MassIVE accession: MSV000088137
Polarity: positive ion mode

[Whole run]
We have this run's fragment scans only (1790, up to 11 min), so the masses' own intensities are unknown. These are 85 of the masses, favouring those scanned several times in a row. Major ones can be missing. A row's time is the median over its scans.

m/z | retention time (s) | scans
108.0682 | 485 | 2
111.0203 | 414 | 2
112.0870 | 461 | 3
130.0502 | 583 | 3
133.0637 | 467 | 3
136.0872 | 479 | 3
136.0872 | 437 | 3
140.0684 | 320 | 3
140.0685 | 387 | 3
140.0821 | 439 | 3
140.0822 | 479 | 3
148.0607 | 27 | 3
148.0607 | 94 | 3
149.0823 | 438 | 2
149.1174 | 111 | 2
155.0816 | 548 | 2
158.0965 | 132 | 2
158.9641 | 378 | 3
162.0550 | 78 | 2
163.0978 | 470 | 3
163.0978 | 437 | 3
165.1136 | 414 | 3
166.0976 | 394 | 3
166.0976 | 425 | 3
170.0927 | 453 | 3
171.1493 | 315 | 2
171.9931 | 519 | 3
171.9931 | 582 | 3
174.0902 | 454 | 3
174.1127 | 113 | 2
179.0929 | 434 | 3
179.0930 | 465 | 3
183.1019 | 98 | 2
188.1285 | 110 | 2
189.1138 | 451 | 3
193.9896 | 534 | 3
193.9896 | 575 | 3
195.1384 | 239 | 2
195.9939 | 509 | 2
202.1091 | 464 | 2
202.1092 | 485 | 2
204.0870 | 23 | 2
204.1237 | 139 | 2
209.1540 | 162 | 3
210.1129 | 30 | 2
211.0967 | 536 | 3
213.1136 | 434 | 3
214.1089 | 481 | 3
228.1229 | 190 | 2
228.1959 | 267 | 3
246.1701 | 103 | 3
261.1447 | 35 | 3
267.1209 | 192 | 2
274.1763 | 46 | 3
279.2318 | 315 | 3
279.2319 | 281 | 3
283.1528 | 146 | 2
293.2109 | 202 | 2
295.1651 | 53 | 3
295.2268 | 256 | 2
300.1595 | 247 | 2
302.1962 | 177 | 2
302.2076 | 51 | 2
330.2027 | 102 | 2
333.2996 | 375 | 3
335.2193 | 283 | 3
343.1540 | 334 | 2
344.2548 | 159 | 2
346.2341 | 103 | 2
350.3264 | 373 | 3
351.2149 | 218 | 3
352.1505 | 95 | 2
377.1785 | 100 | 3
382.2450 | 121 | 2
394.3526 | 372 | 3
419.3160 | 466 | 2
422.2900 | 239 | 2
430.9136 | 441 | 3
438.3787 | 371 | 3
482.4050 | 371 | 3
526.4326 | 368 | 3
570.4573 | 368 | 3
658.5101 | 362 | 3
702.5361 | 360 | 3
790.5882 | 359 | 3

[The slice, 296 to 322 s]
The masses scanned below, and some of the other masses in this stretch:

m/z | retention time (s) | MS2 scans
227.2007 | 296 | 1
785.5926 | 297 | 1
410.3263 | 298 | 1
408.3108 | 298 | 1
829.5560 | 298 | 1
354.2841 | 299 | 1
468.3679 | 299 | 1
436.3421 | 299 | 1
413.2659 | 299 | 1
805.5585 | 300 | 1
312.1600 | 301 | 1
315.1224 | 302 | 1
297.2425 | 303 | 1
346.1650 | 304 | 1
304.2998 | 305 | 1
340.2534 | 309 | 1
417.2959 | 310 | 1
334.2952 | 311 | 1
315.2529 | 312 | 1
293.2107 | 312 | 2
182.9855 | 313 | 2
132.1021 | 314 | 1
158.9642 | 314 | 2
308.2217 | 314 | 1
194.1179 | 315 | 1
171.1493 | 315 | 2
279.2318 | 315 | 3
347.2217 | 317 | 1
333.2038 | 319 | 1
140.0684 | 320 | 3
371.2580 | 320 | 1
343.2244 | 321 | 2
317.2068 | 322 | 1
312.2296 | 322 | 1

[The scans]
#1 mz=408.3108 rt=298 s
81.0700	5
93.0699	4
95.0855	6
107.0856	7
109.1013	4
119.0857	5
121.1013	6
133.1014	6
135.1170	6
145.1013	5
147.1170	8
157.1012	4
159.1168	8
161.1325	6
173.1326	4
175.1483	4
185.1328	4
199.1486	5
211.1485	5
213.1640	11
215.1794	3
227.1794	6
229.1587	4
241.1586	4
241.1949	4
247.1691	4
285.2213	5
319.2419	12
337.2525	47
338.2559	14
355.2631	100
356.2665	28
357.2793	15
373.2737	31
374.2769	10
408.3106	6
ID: Tentatively 7alpha-hydroxy-3-oxo-5beta-cholan-24-oate, CC(CCC(=O)O)C1CCC2C3C(O)CC4CC(=O)CCC4(C)C3CCC12C or a related isomer (C24H38O4, [M+NH4]+).
Peak assignments: 81.0700 = C6H9+ | 95.0855 = C7H11+ | 107.0856 = C8H11+ | 109.1013 = C8H13+ | 119.0857 = C9H11+ | 121.1013 = C9H13+ | 133.1014 = C10H13+ | 135.1170 = C10H15+ | 145.1013 = C11H13+ | 147.1170 = C11H15+ | 159.1168 = C12H15+ | 161.1325 = C12H17+ | 199.1486 = C15H19+ | 211.1485 = C16H19+ | 213.1640 = C16H21+ | 247.1691 = C16H23O2+ | 319.2419 = C24H31+ | 337.2525 = C24H33O+ | 355.2631 = C24H35O2+ (loss of 2 H2O + NH3) | 373.2737 = C24H37O3+ (loss of H2O + NH3) | 408.3106 = C24H42NO4+ (precursor)

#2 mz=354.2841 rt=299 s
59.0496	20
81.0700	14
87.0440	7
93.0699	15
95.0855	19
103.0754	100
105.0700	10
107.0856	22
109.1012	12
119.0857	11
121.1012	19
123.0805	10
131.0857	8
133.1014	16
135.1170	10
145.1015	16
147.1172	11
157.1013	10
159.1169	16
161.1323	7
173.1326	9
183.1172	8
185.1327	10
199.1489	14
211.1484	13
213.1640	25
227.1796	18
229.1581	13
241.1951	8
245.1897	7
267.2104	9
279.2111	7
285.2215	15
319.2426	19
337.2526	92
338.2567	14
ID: Best ion formula, uncertain: C17H40NO6+.
Ranked candidates for C17H36O6 [M+NH4]+: CCCCOCCOCCOCOCCOCCOCCCC 26% | CCCCCCOCCOCCOCCOCCOCCOC 3% | none of these 71%
Peak assignments: 59.0496 = C3H7O+ | 81.0700 = C6H9+ | 87.0440 = C4H7O2+ | 93.0699 = C7H9+ | 95.0855 = C7H11+ | 103.0754 = C5H11O2+ | 105.0700 = C8H9+ | 107.0856 = C8H11+ | 109.1012 = C8H13+ | 119.0857 = C9H11+ | 121.1012 = C9H13+ | 123.0805 = C8H11O+ | 131.0857 = C10H11+ | 133.1014 = C10H13+ | 135.1170 = C10H15+ | 145.1015 = C11H13+ | 147.1172 = C11H15+ | 157.1013 = C12H13+ | 159.1169 = C12H15+ | 161.1323 = C12H17+ | 173.1326 = C13H17+ | 185.1327 = C14H17+

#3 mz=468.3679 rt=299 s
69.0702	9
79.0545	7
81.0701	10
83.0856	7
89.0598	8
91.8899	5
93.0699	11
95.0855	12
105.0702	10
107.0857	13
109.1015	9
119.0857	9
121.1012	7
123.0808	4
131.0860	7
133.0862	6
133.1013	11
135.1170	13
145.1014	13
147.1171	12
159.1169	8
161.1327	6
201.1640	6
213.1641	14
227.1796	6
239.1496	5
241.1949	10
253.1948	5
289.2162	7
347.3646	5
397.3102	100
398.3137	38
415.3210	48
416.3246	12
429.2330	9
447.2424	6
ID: [M+NH4]+ of C27H46O5, probably trihydroxycholestanoic acid, CC(CCCC(C)C1CCC2C3C(O)CC4CC(O)CCC4(C)C3CC(O)C12C)C(=O)O. Likely class: Steroids and steroid derivatives.
Ranked candidates for C27H46O5 [M+NH4]+: trihydroxycholestanoic acid, CC(CCCC(C)C1CCC2C3C(O)CC4CC(O)CCC4(C)C3CC(O)C12C)C(=O)O 74% | CC(CCCC(C)C1CC(O)C2C3C(O)CC4CC(O)CCC4(C)C3CCC12C)C(=O)O 3% | none of these 23%
Peak assignments: 69.0702 = C5H9+ | 79.0545 = C6H7+ | 81.0701 = C6H9+ | 83.0856 = C6H11+ | 93.0699 = C7H9+ | 95.0855 = C7H11+ | 105.0702 = C8H9+ | 107.0857 = C8H11+ | 109.1015 = C8H13+ | 119.0857 = C9H11+ | 121.1012 = C9H13+ | 123.0808 = C8H11O+ | 131.0860 = C10H11+ | 133.1013 = C10H13+ | 135.1170 = C10H15+ | 145.1014 = C11H13+ | 147.1171 = C11H15+ | 159.1169 = C12H15+ | 161.1327 = C12H17+ | 201.1640 = C15H21+ | 213.1641 = C16H21+ | 227.1796 = C17H23+ | 241.1949 = C18H25+ | 253.1948 = C19H25+ | 397.3102 = C27H41O2+ | 415.3210 = C27H43O3+ (loss of 2 H2O + NH3)

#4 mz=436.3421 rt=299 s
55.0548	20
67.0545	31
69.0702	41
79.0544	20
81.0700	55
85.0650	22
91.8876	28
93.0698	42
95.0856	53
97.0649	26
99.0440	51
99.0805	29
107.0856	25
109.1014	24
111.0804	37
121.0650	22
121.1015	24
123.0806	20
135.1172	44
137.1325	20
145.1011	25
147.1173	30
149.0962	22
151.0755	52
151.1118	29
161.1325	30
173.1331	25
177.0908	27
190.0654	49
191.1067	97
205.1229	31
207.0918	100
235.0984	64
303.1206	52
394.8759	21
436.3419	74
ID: Best ion formula, uncertain: C26H46NO4+.
Ranked candidates for C26H42O4 [M+NH4]+: Maxacalcitol, C=C1C(=CC=C2CCCC3(C)C2CCC3C(C)OCCC(C)(C)O)CC(O)CC1O 26% | none of these 74%
Peak assignments: 55.0548 = C4H7+ | 67.0545 = C5H7+ | 69.0702 = C5H9+ | 79.0544 = C6H7+ | 81.0700 = C6H9+ | 85.0650 = C5H9O+ | 93.0698 = C7H9+ | 95.0856 = C7H11+ | 97.0649 = C6H9O+ | 99.0440 = C5H7O2+ | 99.0805 = C6H11O+ | 107.0856 = C8H11+ | 109.1014 = C8H13+ | 111.0804 = C7H11O+ | 121.0650 = C8H9O+ | 121.1015 = C9H13+ | 123.0806 = C8H11O+ | 135.1172 = C10H15+ | 137.1325 = C10H17+ | 145.1011 = C11H13+ | 147.1173 = C11H15+ | 149.0962 = C10H13O+ | 151.0755 = C9H11O2+ | 151.1118 = C10H15O+ | 161.1325 = C12H17+ | 173.1331 = C13H17+ | 177.0908 = C11H13O2+ | 191.1067 = C12H15O2+ | 205.1229 = C13H17O2+ | 436.3419 = C26H46NO4+ (precursor)

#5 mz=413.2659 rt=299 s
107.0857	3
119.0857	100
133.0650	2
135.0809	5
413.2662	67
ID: Appears at about the same time as scan 1, and the two masses fit one molecule, C24H38O4, as [M+NH4]+ there and [M+Na]+ here. Tentatively 7alpha-hydroxy-3-oxo-5beta-cholan-24-oate, CC(CCC(=O)O)C1CCC2C3C(O)CC4CC(=O)CCC4(C)C3CCC12C or a related isomer (C24H38O4, [M+Na]+).
Ranked candidates for C24H38O4 [M+Na]+: 7alpha-hydroxy-3-oxo-5beta-cholan-24-oate, CC(CCC(=O)O)C1CCC2C3C(O)CC4CC(=O)CCC4(C)C3CCC12C 27% | CC(CCC(=O)O)C1CCC2C3CC(=O)C4CC(O)CCC4(C)C3CCC12C 17% | Apocholic acid, CC(CCC(=O)O)C1CCC2=C3CCC4CC(O)CCC4(C)C3CC(O)C21C 13% | 3beta-Hydroxy-11-oxo-5beta-cholan-24-oic Acid, CC(CCC(=O)O)C1CCC2C3CCC4CC(O)CCC4(C)C3C(=O)CC12C 7% | none of these 36%
Peak assignments: 119.0857 = C9H11+ | 135.0809 = C9H11O+ | 413.2662 = C24H38NaO4+ (precursor)

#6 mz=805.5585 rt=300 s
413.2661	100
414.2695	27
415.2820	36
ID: Tentatively CC(CCC(=O)O)C1CCC2C3C(O)CC4CC(OC(=O)CCC(C)C5CCC6C7C(O)CC8CC(O)CCC8(C)C7CC(O)C56C)CCC4(C)C3CCC12C or a related isomer (C48H78O8, [M+Na]+). Another ion of the same compound would help confirm this.
Peak assignments: 413.2661 = C24H38NaO4+ | 415.2820 = C24H40NaO4+

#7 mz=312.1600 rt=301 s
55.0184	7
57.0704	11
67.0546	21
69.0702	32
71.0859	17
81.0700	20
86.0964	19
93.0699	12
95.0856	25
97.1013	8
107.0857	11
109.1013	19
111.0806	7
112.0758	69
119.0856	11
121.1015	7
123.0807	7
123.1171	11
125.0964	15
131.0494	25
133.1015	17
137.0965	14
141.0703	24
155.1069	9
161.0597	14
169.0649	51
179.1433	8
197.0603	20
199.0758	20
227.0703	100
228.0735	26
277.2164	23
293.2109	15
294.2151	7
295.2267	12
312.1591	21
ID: Tentatively Piperettine, O=C(C=CC=CC=Cc1ccc2c(c1)OCO2)N1CCCCC1 (C19H21NO3, [M+H]+). Likely class: Benzodioxoles.
Ranked candidates for C19H21NO3 [M+H]+: Piperettine, O=C(C=CC=CC=Cc1ccc2c(c1)OCO2)N1CCCCC1 52% | none of these 48%
Peak assignments: 55.0184 = C3H3O+ | 57.0704 = C4H9+ | 67.0546 = C5H7+ | 69.0702 = C5H9+ | 71.0859 = C5H11+ | 81.0700 = C6H9+ | 86.0964 = C5H12N+ | 93.0699 = C7H9+ | 95.0856 = C7H11+ | 97.1013 = C7H13+ | 107.0857 = C8H11+ | 109.1013 = C8H13+ | 111.0806 = C7H11O+ | 112.0758 = C6H10NO+ | 119.0856 = C9H11+ | 121.1015 = C9H13+ | 123.0807 = C8H11O+ | 123.1171 = C9H15+ | 125.0964 = C8H13O+ | 131.0494 = C9H7O+ | 133.1015 = C10H13+ | 137.0965 = C9H13O+ | 141.0703 = C11H9+ | 155.1069 = C9H15O2+ | 161.0597 = C10H9O2+ | 169.0649 = C12H9O+ | 197.0603 = C13H9O2+ | 199.0758 = C13H11O2+ | 227.0703 = C14H11O3+ (loss of C5H11N) | 312.1591 = C19H22NO3+ (precursor)

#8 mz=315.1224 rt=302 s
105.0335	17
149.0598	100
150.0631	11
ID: [M+H]+ of C18H18O5, probably Diethylene glycol dibenzoate, O=C(OCCOCCOC(=O)c1ccccc1)c1ccccc1.
Ranked candidates for C18H18O5 [M+H]+: Diethylene glycol dibenzoate, O=C(OCCOCCOC(=O)c1ccccc1)c1ccccc1 84% | none of these 16%
Peak assignments: 105.0335 = C7H5O+ benzoyl | 149.0598 = C9H9O2+

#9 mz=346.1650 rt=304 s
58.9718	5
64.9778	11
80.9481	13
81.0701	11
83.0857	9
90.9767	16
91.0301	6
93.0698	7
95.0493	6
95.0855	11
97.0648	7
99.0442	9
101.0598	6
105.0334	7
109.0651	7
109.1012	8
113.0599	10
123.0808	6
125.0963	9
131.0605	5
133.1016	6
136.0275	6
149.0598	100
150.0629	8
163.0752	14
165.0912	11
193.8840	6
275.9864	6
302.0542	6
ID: C19H24NO5+; most likely C19H20O5 as [M+NH4]+. No structure assigned.
Ranked candidates for C19H20O5 [M+NH4]+: 3-(2-benzoyloxyethoxy)propyl benzoate, O=C(OCCCOCCOC(=O)c1ccccc1)c1ccccc1 16% | 2-(2-benzoyloxypropoxy)ethyl benzoate, CC(COCCOC(=O)c1ccccc1)OC(=O)c1ccccc1 8% | none of these 76%
Peak assignments: 81.0701 = C6H9+ | 83.0857 = C6H11+ | 93.0698 = C7H9+ | 95.0493 = C6H7O+ | 95.0855 = C7H11+ | 97.0648 = C6H9O+ | 99.0442 = C5H7O2+ | 101.0598 = C5H9O2+ | 105.0334 = C7H5O+ | 109.0651 = C7H9O+ | 109.1012 = C8H13+ | 113.0599 = C6H9O2+ | 123.0808 = C8H11O+ | 125.0963 = C8H13O+ | 133.1016 = C10H13+ | 149.0598 = C9H9O2+ | 163.0752 = C10H11O2+ | 165.0912 = C10H13O2+

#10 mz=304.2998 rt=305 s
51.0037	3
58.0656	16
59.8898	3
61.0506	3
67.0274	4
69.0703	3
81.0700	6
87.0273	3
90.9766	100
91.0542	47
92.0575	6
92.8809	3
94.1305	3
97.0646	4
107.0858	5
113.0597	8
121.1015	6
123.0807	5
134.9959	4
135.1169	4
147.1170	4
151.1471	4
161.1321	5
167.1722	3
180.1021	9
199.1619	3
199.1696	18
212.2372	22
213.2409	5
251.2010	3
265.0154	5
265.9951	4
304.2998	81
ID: [M]+ of C21H38N; probably Benzododecinium, CCCCCCCCCCCC[N+](C)(C)Cc1ccccc1 or a near isomer.

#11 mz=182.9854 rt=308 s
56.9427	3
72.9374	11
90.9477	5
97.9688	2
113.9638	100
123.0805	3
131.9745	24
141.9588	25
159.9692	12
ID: Reads as inorganic or metal-containing ion.

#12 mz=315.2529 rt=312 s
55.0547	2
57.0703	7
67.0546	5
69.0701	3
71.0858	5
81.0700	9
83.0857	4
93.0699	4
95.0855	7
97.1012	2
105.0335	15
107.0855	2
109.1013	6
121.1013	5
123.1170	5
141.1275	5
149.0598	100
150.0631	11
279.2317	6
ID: Composition C18H35O4+; not identified further.

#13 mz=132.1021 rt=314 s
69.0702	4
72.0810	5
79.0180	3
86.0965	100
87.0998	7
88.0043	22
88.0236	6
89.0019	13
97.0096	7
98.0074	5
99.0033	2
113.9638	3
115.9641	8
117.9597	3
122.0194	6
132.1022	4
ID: Tentatively Leucine, CC(C)CC(N)C(=O)O or a related isomer (C6H13NO2, [M+H]+). Likely class: Carboxylic acids and derivatives.
Peak assignments: 69.0702 = C5H9+ (loss of CH5NO2) | 72.0810 = C4H10N+ (loss of C2H4O2) | 86.0965 = C5H12N+ (loss of CH2O2) | 132.1022 = C6H14NO2+ (precursor)

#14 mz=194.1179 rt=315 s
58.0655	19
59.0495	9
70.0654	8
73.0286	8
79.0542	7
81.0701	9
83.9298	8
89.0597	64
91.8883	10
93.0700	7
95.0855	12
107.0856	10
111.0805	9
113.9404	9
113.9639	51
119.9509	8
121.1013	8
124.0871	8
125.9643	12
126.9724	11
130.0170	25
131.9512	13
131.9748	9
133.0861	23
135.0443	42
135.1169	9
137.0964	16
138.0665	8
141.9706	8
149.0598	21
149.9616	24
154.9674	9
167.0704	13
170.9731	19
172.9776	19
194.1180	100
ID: Composition C11H16NO2+; not identified further. This scan alone may not settle the call.

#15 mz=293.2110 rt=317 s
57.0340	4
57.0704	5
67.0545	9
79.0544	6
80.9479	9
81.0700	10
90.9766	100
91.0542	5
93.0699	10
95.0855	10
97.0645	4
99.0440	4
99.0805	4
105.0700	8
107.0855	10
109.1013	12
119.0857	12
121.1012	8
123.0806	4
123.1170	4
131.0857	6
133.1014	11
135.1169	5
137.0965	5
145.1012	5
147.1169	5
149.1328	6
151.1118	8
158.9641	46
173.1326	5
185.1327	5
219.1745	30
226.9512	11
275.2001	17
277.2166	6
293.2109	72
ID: Composition C18H29O3+; not identified further.

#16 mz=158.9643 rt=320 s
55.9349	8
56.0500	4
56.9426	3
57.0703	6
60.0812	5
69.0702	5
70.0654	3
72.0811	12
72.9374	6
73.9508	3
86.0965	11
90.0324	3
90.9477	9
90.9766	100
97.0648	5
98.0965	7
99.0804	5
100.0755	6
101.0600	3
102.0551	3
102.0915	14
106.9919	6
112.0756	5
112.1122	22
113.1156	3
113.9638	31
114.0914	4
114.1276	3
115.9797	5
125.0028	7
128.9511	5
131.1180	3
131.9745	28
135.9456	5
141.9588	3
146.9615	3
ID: Reads as salt cluster ion. This scan alone may not settle the call.

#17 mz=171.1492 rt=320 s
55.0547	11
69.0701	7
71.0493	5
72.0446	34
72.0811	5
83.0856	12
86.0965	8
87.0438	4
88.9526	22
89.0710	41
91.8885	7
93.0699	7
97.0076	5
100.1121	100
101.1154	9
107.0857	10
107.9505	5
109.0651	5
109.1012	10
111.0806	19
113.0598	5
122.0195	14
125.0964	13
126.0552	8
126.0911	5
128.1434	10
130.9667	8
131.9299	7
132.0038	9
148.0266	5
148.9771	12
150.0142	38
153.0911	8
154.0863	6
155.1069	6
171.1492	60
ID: C9H19N2O+; most likely C9H18N2O as [M+H]+. No structure assigned.
Peak assignments: 55.0547 = C4H7+ | 69.0701 = C5H9+ | 71.0493 = C4H7O+ | 72.0446 = C3H6NO+ (loss of C6H13N) | 72.0811 = C4H10N+ (loss of C5H9NO) | 83.0856 = C6H11+ (loss of C3H8N2O) | 86.0965 = C5H12N+ (loss of C4H7NO) | 89.0710 = C3H9N2O+ (loss of C6H10) | 93.0699 = C7H9+ | 100.1121 = C6H14N+ (loss of C3H5NO) | 107.0857 = C8H11+ | 109.1012 = C8H13+ (loss of CH6N2O) | 111.0806 = C7H11O+ (loss of C2H8N2) | 125.0964 = C8H13O+ (loss of CH6N2) | 126.0911 = C7H12NO+ (loss of C2H7N) | 128.1434 = C8H18N+ (loss of HNCO) | 171.1492 = C9H19N2O+ (precursor)

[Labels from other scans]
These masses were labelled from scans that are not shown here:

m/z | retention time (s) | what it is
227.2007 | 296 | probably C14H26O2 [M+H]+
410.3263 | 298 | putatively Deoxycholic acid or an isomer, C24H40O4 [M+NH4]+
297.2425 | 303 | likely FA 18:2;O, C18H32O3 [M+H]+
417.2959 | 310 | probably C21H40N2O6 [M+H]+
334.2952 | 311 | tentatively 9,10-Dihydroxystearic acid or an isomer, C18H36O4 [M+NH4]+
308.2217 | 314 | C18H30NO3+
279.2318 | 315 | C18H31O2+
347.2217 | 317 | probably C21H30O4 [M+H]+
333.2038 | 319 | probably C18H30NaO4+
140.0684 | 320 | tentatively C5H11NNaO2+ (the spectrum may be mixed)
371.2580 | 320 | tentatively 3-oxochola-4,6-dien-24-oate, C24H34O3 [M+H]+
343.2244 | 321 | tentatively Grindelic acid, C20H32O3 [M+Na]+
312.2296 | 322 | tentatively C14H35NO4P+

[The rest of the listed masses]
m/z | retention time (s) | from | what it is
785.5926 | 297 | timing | probably [2M+H]+ of the molecule that gives 410.3263 (putatively Deoxycholic acid or an isomer)
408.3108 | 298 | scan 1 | tentatively 7alpha-hydroxy-3-oxo-5beta-cholan-24-oate or an isomer, C24H38O4 [M+NH4]+
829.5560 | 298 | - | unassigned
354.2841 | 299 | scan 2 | tentatively C17H40NO6+
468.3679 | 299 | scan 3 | likely trihydroxycholestanoic acid, C27H46O5 [M+NH4]+
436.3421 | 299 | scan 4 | tentatively C26H46NO4+
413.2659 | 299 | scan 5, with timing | probably [M+Na]+ of the molecule that gives 408.3108 (tentatively 7alpha-hydroxy-3-oxo-5beta-cholan-24-oate or an isomer)
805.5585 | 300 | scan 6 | tentatively CC(CCC(=O)O)C1CCC2C3C(O)CC4CC(OC(=O)CCC(C)C5CCC6C7C(O)CC8CC(O)CCC8(C)C7CC(O)C56C)CCC4(C)C3CCC12C or an isomer, C48H78O8 [M+Na]+
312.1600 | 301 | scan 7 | tentatively Piperettine, C19H21NO3 [M+H]+
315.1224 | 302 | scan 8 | likely Diethylene glycol dibenzoate, C18H18O5 [M+H]+, usually a lab contaminant
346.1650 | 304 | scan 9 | probably C19H20O5 [M+NH4]+
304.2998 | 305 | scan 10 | likely Benzododecinium or an isomer, C21H38N [M]+, usually a lab contaminant
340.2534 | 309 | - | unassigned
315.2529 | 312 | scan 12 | probably C18H35O4+
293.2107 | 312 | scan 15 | probably C18H29O3+
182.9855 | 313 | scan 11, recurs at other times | probably an inorganic or metal-containing ion (perhaps background, or a peak's tail)
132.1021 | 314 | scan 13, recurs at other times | tentatively Leucine or an isomer, C6H13NO2 [M+H]+ (perhaps background, or a peak's tail)
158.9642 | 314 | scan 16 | probably a salt cluster ion
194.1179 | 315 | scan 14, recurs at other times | probably C11H16NO2+ (perhaps background, or a peak's tail)
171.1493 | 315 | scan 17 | probably C9H18N2O [M+H]+
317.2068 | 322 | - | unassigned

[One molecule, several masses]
- At 298 s, 2 masses probably come from one molecule, putatively Deoxycholic acid or an isomer (C24H40O4): 410.3263 [M+NH4]+ and 785.5926 [2M+H]+.
- At 298 s, 2 masses probably come from one molecule, tentatively 7alpha-hydroxy-3-oxo-5beta-cholan-24-oate or an isomer (C24H38O4): 408.3108 [M+NH4]+ and 413.2659 [M+Na]+.